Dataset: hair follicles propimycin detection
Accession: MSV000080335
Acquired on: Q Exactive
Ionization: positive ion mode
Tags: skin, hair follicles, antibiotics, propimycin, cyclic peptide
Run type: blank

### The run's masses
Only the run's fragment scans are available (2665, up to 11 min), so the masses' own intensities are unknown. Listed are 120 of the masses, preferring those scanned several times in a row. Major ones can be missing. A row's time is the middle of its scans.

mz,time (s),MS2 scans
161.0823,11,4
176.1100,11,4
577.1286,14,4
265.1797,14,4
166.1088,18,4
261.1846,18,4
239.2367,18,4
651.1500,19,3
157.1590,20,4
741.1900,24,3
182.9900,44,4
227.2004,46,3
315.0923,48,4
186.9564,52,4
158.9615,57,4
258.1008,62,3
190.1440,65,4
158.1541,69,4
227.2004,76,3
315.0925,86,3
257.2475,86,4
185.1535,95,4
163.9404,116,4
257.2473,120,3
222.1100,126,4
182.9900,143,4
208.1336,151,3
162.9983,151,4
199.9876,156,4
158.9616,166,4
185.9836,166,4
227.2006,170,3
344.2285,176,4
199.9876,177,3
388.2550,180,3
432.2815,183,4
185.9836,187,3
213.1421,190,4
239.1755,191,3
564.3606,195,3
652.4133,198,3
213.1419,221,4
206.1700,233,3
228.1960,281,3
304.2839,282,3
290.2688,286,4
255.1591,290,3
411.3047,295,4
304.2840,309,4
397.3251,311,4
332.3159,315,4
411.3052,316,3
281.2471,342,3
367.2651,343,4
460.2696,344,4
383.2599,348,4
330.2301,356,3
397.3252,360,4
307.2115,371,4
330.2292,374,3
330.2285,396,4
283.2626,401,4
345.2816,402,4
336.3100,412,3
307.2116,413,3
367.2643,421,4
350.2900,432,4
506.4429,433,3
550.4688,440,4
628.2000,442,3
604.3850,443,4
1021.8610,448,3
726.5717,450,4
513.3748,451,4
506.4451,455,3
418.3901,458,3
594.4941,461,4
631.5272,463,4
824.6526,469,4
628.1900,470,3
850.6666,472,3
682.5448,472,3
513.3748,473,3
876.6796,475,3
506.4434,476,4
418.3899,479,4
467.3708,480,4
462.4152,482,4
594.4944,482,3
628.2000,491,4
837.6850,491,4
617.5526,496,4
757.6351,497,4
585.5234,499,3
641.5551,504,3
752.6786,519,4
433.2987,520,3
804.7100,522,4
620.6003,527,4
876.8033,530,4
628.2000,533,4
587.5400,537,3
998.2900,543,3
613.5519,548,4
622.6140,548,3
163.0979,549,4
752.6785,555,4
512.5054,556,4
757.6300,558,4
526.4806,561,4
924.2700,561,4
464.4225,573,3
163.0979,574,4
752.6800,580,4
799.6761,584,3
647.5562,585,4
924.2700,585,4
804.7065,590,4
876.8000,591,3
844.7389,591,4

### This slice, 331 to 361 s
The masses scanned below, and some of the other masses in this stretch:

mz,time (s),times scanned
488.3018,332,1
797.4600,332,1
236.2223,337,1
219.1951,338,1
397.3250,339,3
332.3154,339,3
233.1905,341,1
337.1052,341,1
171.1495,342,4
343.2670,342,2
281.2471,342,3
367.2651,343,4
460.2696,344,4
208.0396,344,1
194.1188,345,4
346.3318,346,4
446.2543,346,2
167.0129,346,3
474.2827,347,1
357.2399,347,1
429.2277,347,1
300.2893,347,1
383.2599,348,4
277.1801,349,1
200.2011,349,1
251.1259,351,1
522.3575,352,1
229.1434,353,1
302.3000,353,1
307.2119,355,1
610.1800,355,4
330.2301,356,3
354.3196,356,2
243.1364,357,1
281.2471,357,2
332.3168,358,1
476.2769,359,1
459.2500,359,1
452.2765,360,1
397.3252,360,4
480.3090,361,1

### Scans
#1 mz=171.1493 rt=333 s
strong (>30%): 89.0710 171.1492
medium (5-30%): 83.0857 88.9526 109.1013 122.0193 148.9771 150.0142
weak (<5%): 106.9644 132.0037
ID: Likely formula C9H18N2O ([M+H]+, ion C9H19N2O+). (p = 0.72).
Peak assignments: 171.1492 precursor; 109.1013 C8H13+ (CH6N2O lost); 89.0710 C3H9N2O+ (C6H10 lost); 83.0857 C6H11+ (C3H8N2O lost)

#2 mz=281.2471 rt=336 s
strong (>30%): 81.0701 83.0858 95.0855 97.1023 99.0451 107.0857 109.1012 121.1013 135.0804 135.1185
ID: The ion is C18H33O2+. (p = 1.00). Likely class: Fatty Acyls.
Peak assignments: 135.1185 C10H15+; 135.0804 C9H11O+; 121.1013 C9H13+; 109.1012 C8H13+; 107.0857 C8H11+; 99.0451 C5H7O2+; 97.1023 C7H13+; 95.0855 C7H11+; 83.0858 C6H11+; 81.0701 C6H9+

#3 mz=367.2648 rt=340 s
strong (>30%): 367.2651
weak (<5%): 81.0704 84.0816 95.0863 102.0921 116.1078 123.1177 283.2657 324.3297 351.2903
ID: By mass alone: 123.1177 C9H15+, 95.0863 C7H11+, 84.0816 C5H10N+, 81.0704 C6H9+. Commonly read as 84.0816 (lysine or pipecolate immonium), though other structures fit.

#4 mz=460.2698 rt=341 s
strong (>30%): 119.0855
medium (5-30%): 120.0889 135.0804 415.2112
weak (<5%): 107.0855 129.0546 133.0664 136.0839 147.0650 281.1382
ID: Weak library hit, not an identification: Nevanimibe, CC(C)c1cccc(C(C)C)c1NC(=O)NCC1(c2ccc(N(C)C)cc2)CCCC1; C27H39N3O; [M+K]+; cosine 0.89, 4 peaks.

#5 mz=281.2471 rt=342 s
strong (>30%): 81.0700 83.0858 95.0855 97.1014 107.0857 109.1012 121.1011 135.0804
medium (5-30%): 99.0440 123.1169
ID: The ion is C18H33O2+. (p = 1.00). Likely class: Fatty Acyls.
Peak assignments: 135.0804 C9H11O+; 123.1169 C9H15+; 121.1011 C9H13+; 109.1012 C8H13+; 107.0857 C8H11+; 99.0440 C5H7O2+; 97.1014 C7H13+; 95.0855 C7H11+; 83.0858 C6H11+; 81.0700 C6H9+

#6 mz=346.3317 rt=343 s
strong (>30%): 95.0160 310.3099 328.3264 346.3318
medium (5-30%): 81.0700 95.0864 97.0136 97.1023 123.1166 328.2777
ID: Mass differences fit 2 H2O to 310.3099. By mass alone: 97.1023 C7H13+, 95.0864 C7H11+.

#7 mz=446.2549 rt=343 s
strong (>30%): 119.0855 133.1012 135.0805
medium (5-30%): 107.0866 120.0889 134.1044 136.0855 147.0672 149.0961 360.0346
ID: Likely formula C25H32O6 ([M+NH4]+, ion C25H36NO6+). (p = 0.79).
Structure candidates for C25H32O6 [M+NH4]+, most likely first: Cc1ccc(C2OC3COC(c4ccc(C(C)C)cc4)OC3C(C(O)CO)O2)cc1C (12%); Cc1ccc(C2OCC3OC(c4ccc(C(C)C)cc4)OC(C(O)CO)C3O2)cc1C (4%); other (84%)
Peak assignments: 149.0961 C10H13O+; 135.0805 C9H11O+; 133.1012 C10H13+; 119.0855 C9H11+; 107.0866 C8H11+

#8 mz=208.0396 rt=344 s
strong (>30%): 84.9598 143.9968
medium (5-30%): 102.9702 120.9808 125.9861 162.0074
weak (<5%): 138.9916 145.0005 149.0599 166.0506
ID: Likely calcium adduct ion: CaC7H10N3O2+. (p = 0.80)

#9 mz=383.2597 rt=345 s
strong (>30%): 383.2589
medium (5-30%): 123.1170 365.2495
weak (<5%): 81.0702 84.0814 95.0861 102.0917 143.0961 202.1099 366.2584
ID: Mass differences fit H2O to 365.2495. By mass alone: 95.0861 C7H11+, 84.0814 C5H10N+.

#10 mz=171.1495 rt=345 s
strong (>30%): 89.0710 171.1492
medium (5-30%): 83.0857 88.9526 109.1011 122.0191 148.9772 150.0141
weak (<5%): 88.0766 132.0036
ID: Ion formula probably C9H19N2O+. (p = 0.57).
Peak assignments: 171.1492 precursor; 109.1011 C8H13+ (CH6N2O lost); 89.0710 C3H9N2O+ (C6H10 lost); 88.0766 C4H10NO+ (C5H9N lost); 83.0857 C6H11+ (C3H8N2O lost)

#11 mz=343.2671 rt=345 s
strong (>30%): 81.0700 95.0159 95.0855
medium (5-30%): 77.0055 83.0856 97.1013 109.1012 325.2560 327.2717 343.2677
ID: Likely formula C20H38O2S ([M+H]+, ion C20H39O2S+). (p = 0.78).
Peak assignments: 343.2677 precursor; 325.2560 C20H37OS+ (H2O lost); 109.1012 C8H13+; 97.1013 C7H13+; 95.0855 C7H11+; 95.0159 C2H7O2S+; 83.0856 C6H11+; 81.0700 C6H9+; 77.0055 C2H5OS+

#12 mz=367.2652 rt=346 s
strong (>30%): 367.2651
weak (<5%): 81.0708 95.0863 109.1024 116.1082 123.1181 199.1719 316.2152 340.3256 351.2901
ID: By mass alone: 123.1181 C9H15+, 109.1024 C8H13+, 95.0863 C7H11+, 81.0708 C6H9+.

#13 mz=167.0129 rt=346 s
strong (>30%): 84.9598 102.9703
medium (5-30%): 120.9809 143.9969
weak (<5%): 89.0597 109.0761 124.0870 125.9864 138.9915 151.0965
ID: Reads as inorganic or metal-containing ion. (p = 0.80)

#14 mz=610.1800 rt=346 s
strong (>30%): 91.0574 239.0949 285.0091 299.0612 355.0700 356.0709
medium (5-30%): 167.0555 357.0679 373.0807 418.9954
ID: Reads as siloxane background ion. (p = 0.95)

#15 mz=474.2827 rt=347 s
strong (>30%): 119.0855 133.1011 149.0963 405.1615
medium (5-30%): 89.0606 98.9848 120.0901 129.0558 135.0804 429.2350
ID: Ion formula probably C27H40NO6+. (p = 0.81).
Peak assignments: 149.0963 C10H13O+; 135.0804 C9H11O+; 133.1011 C10H13+; 129.0558 C6H9O3+; 119.0855 C9H11+

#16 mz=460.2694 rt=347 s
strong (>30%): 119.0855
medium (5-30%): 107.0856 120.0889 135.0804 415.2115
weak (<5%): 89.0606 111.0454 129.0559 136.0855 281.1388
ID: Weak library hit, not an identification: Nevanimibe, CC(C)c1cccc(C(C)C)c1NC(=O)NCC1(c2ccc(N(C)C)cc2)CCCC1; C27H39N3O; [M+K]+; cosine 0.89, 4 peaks.

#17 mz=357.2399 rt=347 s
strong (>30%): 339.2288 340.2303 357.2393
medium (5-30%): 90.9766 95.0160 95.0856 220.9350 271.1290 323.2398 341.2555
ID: Mass differences fit H2O to 339.2288.

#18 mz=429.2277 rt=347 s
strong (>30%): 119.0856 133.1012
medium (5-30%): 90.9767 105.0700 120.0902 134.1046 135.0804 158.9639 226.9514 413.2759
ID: Elutes with scan 7, and together they fit one molecule, C25H32O6, as [M+NH4]+ there and [M+H]+ here. So this ion is probably C25H33O6+.
Peak assignments: 135.0804 C9H11O+; 133.1012 C10H13+; 119.0856 C9H11+; 105.0700 C8H9+

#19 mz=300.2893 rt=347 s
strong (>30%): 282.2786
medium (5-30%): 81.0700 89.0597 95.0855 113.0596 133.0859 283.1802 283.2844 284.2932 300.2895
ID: Likely formula C18H37NO2 ([M+H]+, ion C18H38NO2+). (p = 0.85).
Peak assignments: 300.2895 precursor; 282.2786 C18H36NO+ (H2O lost); 113.0596 C6H9O2+; 95.0855 C7H11+; 81.0700 C6H9+

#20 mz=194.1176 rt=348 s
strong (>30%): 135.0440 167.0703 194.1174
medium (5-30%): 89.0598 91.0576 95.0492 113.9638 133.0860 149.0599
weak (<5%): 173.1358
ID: The ion is C11H16NO2+. (p = 0.92).
Peak assignments: 194.1174 precursor; 149.0599 C9H9O2+ (C2H7N lost); 135.0440 C8H7O2+ (C3H9N lost); 95.0492 C6H7O+ (C5H9NO lost)

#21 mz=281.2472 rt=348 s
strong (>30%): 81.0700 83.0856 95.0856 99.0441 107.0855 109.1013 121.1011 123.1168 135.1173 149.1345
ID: The ion is C18H33O2+. (p = 1.00). Likely class: Fatty Acyls.
Peak assignments: 135.1173 C10H15+; 123.1168 C9H15+; 121.1011 C9H13+; 109.1013 C8H13+; 107.0855 C8H11+; 99.0441 C5H7O2+; 95.0856 C7H11+; 83.0856 C6H11+; 81.0700 C6H9+

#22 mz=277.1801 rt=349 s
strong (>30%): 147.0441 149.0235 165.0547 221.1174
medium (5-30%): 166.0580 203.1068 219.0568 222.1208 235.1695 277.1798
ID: Likely formula C17H24O3 ([M+H]+, ion C17H25O3+). (p = 0.97). Likely class: Cinnamic acids and derivatives.
Structure candidates for C17H24O3 [M+H]+, most likely first: 3,5-Di-tert-butyl-4-hydroxycinnamic acid, (E)-, CC(C)(C)c1cc(C=CC(=O)O)cc(C(C)(C)C)c1O (48%); butyl 3-(4-butoxyphenyl)prop-2-enoate, CCCCOC(=O)C=Cc1ccc(OCCCC)cc1 (3%); other (49%)
Peak assignments: 277.1798 precursor; 235.1695 C15H23O2+ (C2H2O lost); 221.1174 C13H17O3+ (C4H8 lost); 203.1068 C13H15O2+ (C4H10O lost); 165.0547 C9H9O3+; 149.0235 C8H5O3+; 147.0441 C9H7O2+

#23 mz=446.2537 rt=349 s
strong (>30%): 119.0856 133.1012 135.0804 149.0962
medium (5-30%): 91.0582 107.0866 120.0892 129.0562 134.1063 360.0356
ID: Likely formula C25H32O6 ([M+NH4]+, ion C25H36NO6+). (p = 0.79).
Structure candidates for C25H32O6 [M+NH4]+, most likely first: Cc1ccc(C2OC3COC(c4ccc(C(C)C)cc4)OC3C(C(O)CO)O2)cc1C (12%); Cc1ccc(C2OCC3OC(c4ccc(C(C)C)cc4)OC(C(O)CO)C3O2)cc1C (4%); other (84%)
Peak assignments: 149.0962 C10H13O+; 135.0804 C9H11O+; 133.1012 C10H13+; 129.0562 C6H9O3+; 119.0856 C9H11+; 107.0866 C8H11+

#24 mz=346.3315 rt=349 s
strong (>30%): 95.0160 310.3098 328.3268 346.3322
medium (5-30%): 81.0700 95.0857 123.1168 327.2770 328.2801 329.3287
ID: Mass differences fit 2 H2O to 310.3098.

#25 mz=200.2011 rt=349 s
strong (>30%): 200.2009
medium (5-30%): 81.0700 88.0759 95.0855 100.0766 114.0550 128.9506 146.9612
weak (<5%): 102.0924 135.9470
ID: Ion formula probably C12H26NO+.

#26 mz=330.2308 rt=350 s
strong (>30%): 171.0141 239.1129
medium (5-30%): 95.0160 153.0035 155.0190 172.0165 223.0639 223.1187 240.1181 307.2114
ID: Ion formula probably C17H32NO5+. The call may need more than this one scan. Much of the strong signal is not assigned to this ion.

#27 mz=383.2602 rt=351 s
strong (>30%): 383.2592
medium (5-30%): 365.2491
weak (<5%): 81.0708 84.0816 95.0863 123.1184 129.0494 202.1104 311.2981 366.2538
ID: Mass differences fit H2O to 365.2491. By mass alone: 123.1184 C9H15+, 95.0863 C7H11+, 84.0816 C5H10N+, 81.0708 C6H9+. Commonly read as 84.0816 (lysine or pipecolate immonium), though other structures fit.

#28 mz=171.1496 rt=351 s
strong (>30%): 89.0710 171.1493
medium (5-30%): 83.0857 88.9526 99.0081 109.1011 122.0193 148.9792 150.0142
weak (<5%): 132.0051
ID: Ion formula probably C9H19N2O+. (p = 0.57).
Peak assignments: 171.1493 precursor; 109.1011 C8H13+ (CH6N2O lost); 89.0710 C3H9N2O+ (C6H10 lost); 83.0857 C6H11+ (C3H8N2O lost)

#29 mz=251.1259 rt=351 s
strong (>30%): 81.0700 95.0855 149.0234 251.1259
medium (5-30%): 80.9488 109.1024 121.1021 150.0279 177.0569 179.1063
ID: Ion formula probably C12H20NaO4+. The call may need more than this one scan.

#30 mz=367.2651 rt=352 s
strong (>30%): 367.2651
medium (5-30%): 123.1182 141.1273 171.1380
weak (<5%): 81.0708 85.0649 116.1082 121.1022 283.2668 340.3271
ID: By mass alone: 123.1182 C9H15+, 121.1022 C9H13+, 81.0708 C6H9+.

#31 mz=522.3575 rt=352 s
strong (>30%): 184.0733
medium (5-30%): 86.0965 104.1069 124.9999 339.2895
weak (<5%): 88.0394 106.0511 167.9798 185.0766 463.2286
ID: lysophosphatidylcholine; LPC 18:1; C26H52NO7P; [M+H]+.
Peak assignments: 339.2895 C21H39O3+; 184.0733 C5H15NO4P+; 124.9999 C2H6O4P+; 104.1069 C5H14NO+; 88.0394 C3H6NO2+; 86.0965 C5H12N+

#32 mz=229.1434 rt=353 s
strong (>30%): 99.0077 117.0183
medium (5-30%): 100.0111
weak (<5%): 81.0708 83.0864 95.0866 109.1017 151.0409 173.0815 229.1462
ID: Likely formula C12H20O4 ([M+H]+, ion C12H21O4+). (p = 0.97). Likely class: Fatty Acyls.
Peak assignments: 229.1462 precursor; 117.0183 C4H5O4+; 99.0077 C4H3O3+

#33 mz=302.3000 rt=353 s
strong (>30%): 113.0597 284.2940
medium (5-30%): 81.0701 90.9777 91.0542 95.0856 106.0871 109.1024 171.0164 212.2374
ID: No confident match or formula.

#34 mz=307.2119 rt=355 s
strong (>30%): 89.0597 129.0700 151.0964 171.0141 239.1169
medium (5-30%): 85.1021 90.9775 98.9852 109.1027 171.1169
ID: By mass alone: 109.1027 C8H13+, 89.0597 C4H9O2+, 85.1021 C6H13+. Commonly read as 89.0597 (polyethylene glycol unit), though other structures fit.

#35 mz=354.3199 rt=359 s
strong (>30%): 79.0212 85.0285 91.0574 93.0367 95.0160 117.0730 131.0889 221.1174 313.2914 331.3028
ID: Unknown.

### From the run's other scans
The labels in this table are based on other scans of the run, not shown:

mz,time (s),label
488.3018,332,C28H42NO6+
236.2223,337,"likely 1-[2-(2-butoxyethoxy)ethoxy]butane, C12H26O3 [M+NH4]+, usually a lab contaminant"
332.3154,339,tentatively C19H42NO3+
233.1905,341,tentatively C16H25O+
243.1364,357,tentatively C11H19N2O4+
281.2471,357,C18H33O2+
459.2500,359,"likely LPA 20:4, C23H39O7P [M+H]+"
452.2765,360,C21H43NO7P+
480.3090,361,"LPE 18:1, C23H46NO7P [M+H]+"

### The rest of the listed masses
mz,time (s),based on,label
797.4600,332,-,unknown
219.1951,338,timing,"probably [M+H]+ of the molecule that gives 236.2223 (likely 1-[2-(2-butoxyethoxy)ethoxy]butane), usually a lab contaminant"
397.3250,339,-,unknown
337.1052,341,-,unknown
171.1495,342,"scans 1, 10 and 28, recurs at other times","probably C9H18N2O [M+H]+ (perhaps background, or a peak's tail)"
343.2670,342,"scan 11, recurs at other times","probably C20H38O2S [M+H]+ (perhaps background, or a peak's tail)"
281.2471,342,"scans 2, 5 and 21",C18H33O2+
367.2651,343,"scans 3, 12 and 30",unknown
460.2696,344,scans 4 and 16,unknown
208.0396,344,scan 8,probably a calcium adduct ion
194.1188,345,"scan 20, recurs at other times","C11H16NO2+ (perhaps background, or a peak's tail)"
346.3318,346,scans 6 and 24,unknown
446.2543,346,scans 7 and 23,probably C25H32O6 [M+NH4]+
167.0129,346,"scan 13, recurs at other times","probably an inorganic or metal-containing ion (perhaps background, or a peak's tail)"
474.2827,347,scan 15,tentatively C27H40NO6+
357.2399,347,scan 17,unknown
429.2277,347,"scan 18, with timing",probably [M+H]+ of the molecule that gives 446.2543 (C25H32O6)
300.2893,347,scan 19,probably C18H37NO2 [M+H]+
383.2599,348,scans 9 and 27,unknown
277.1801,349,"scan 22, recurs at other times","probably C17H24O3 [M+H]+ (perhaps background, or a peak's tail)"
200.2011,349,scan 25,tentatively C12H26NO+
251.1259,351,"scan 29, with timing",probably [M+Na]+ of the molecule that gives 229.1434 (C12H20O4)
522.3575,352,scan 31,"LPC 18:1, C26H52NO7P [M+H]+"
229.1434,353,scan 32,probably C12H20O4 [M+H]+
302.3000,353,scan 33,unknown
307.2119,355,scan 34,unknown
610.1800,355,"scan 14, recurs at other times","probably a siloxane background ion (perhaps background, or a peak's tail)"
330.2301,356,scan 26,tentatively C17H32NO5+ (the spectrum may be mixed)
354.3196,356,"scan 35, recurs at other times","unknown (perhaps background, or a peak's tail)"
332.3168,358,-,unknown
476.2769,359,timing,probably [M+NH4]+ of the molecule that gives 459.2500 (likely LPA 20:4)
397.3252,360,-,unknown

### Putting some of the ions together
- At 337 s, 2 masses probably come from one molecule, likely 1-[2-(2-butoxyethoxy)ethoxy]butane (C12H26O3), usually a lab contaminant: 236.2223 [M+NH4]+ and 219.1951 [M+H]+.
- At 346 s, 2 masses probably come from one molecule, C25H32O6: 446.2543 [M+NH4]+ and 429.2277 [M+H]+.
- At 353 s, 2 masses probably come from one molecule, C12H20O4: 229.1434 [M+H]+ and 251.1259 [M+Na]+.
- At 359 s, 2 masses probably come from one molecule, likely LPA 20:4 (C23H39O7P): 459.2500 [M+H]+ and 476.2769 [M+NH4]+.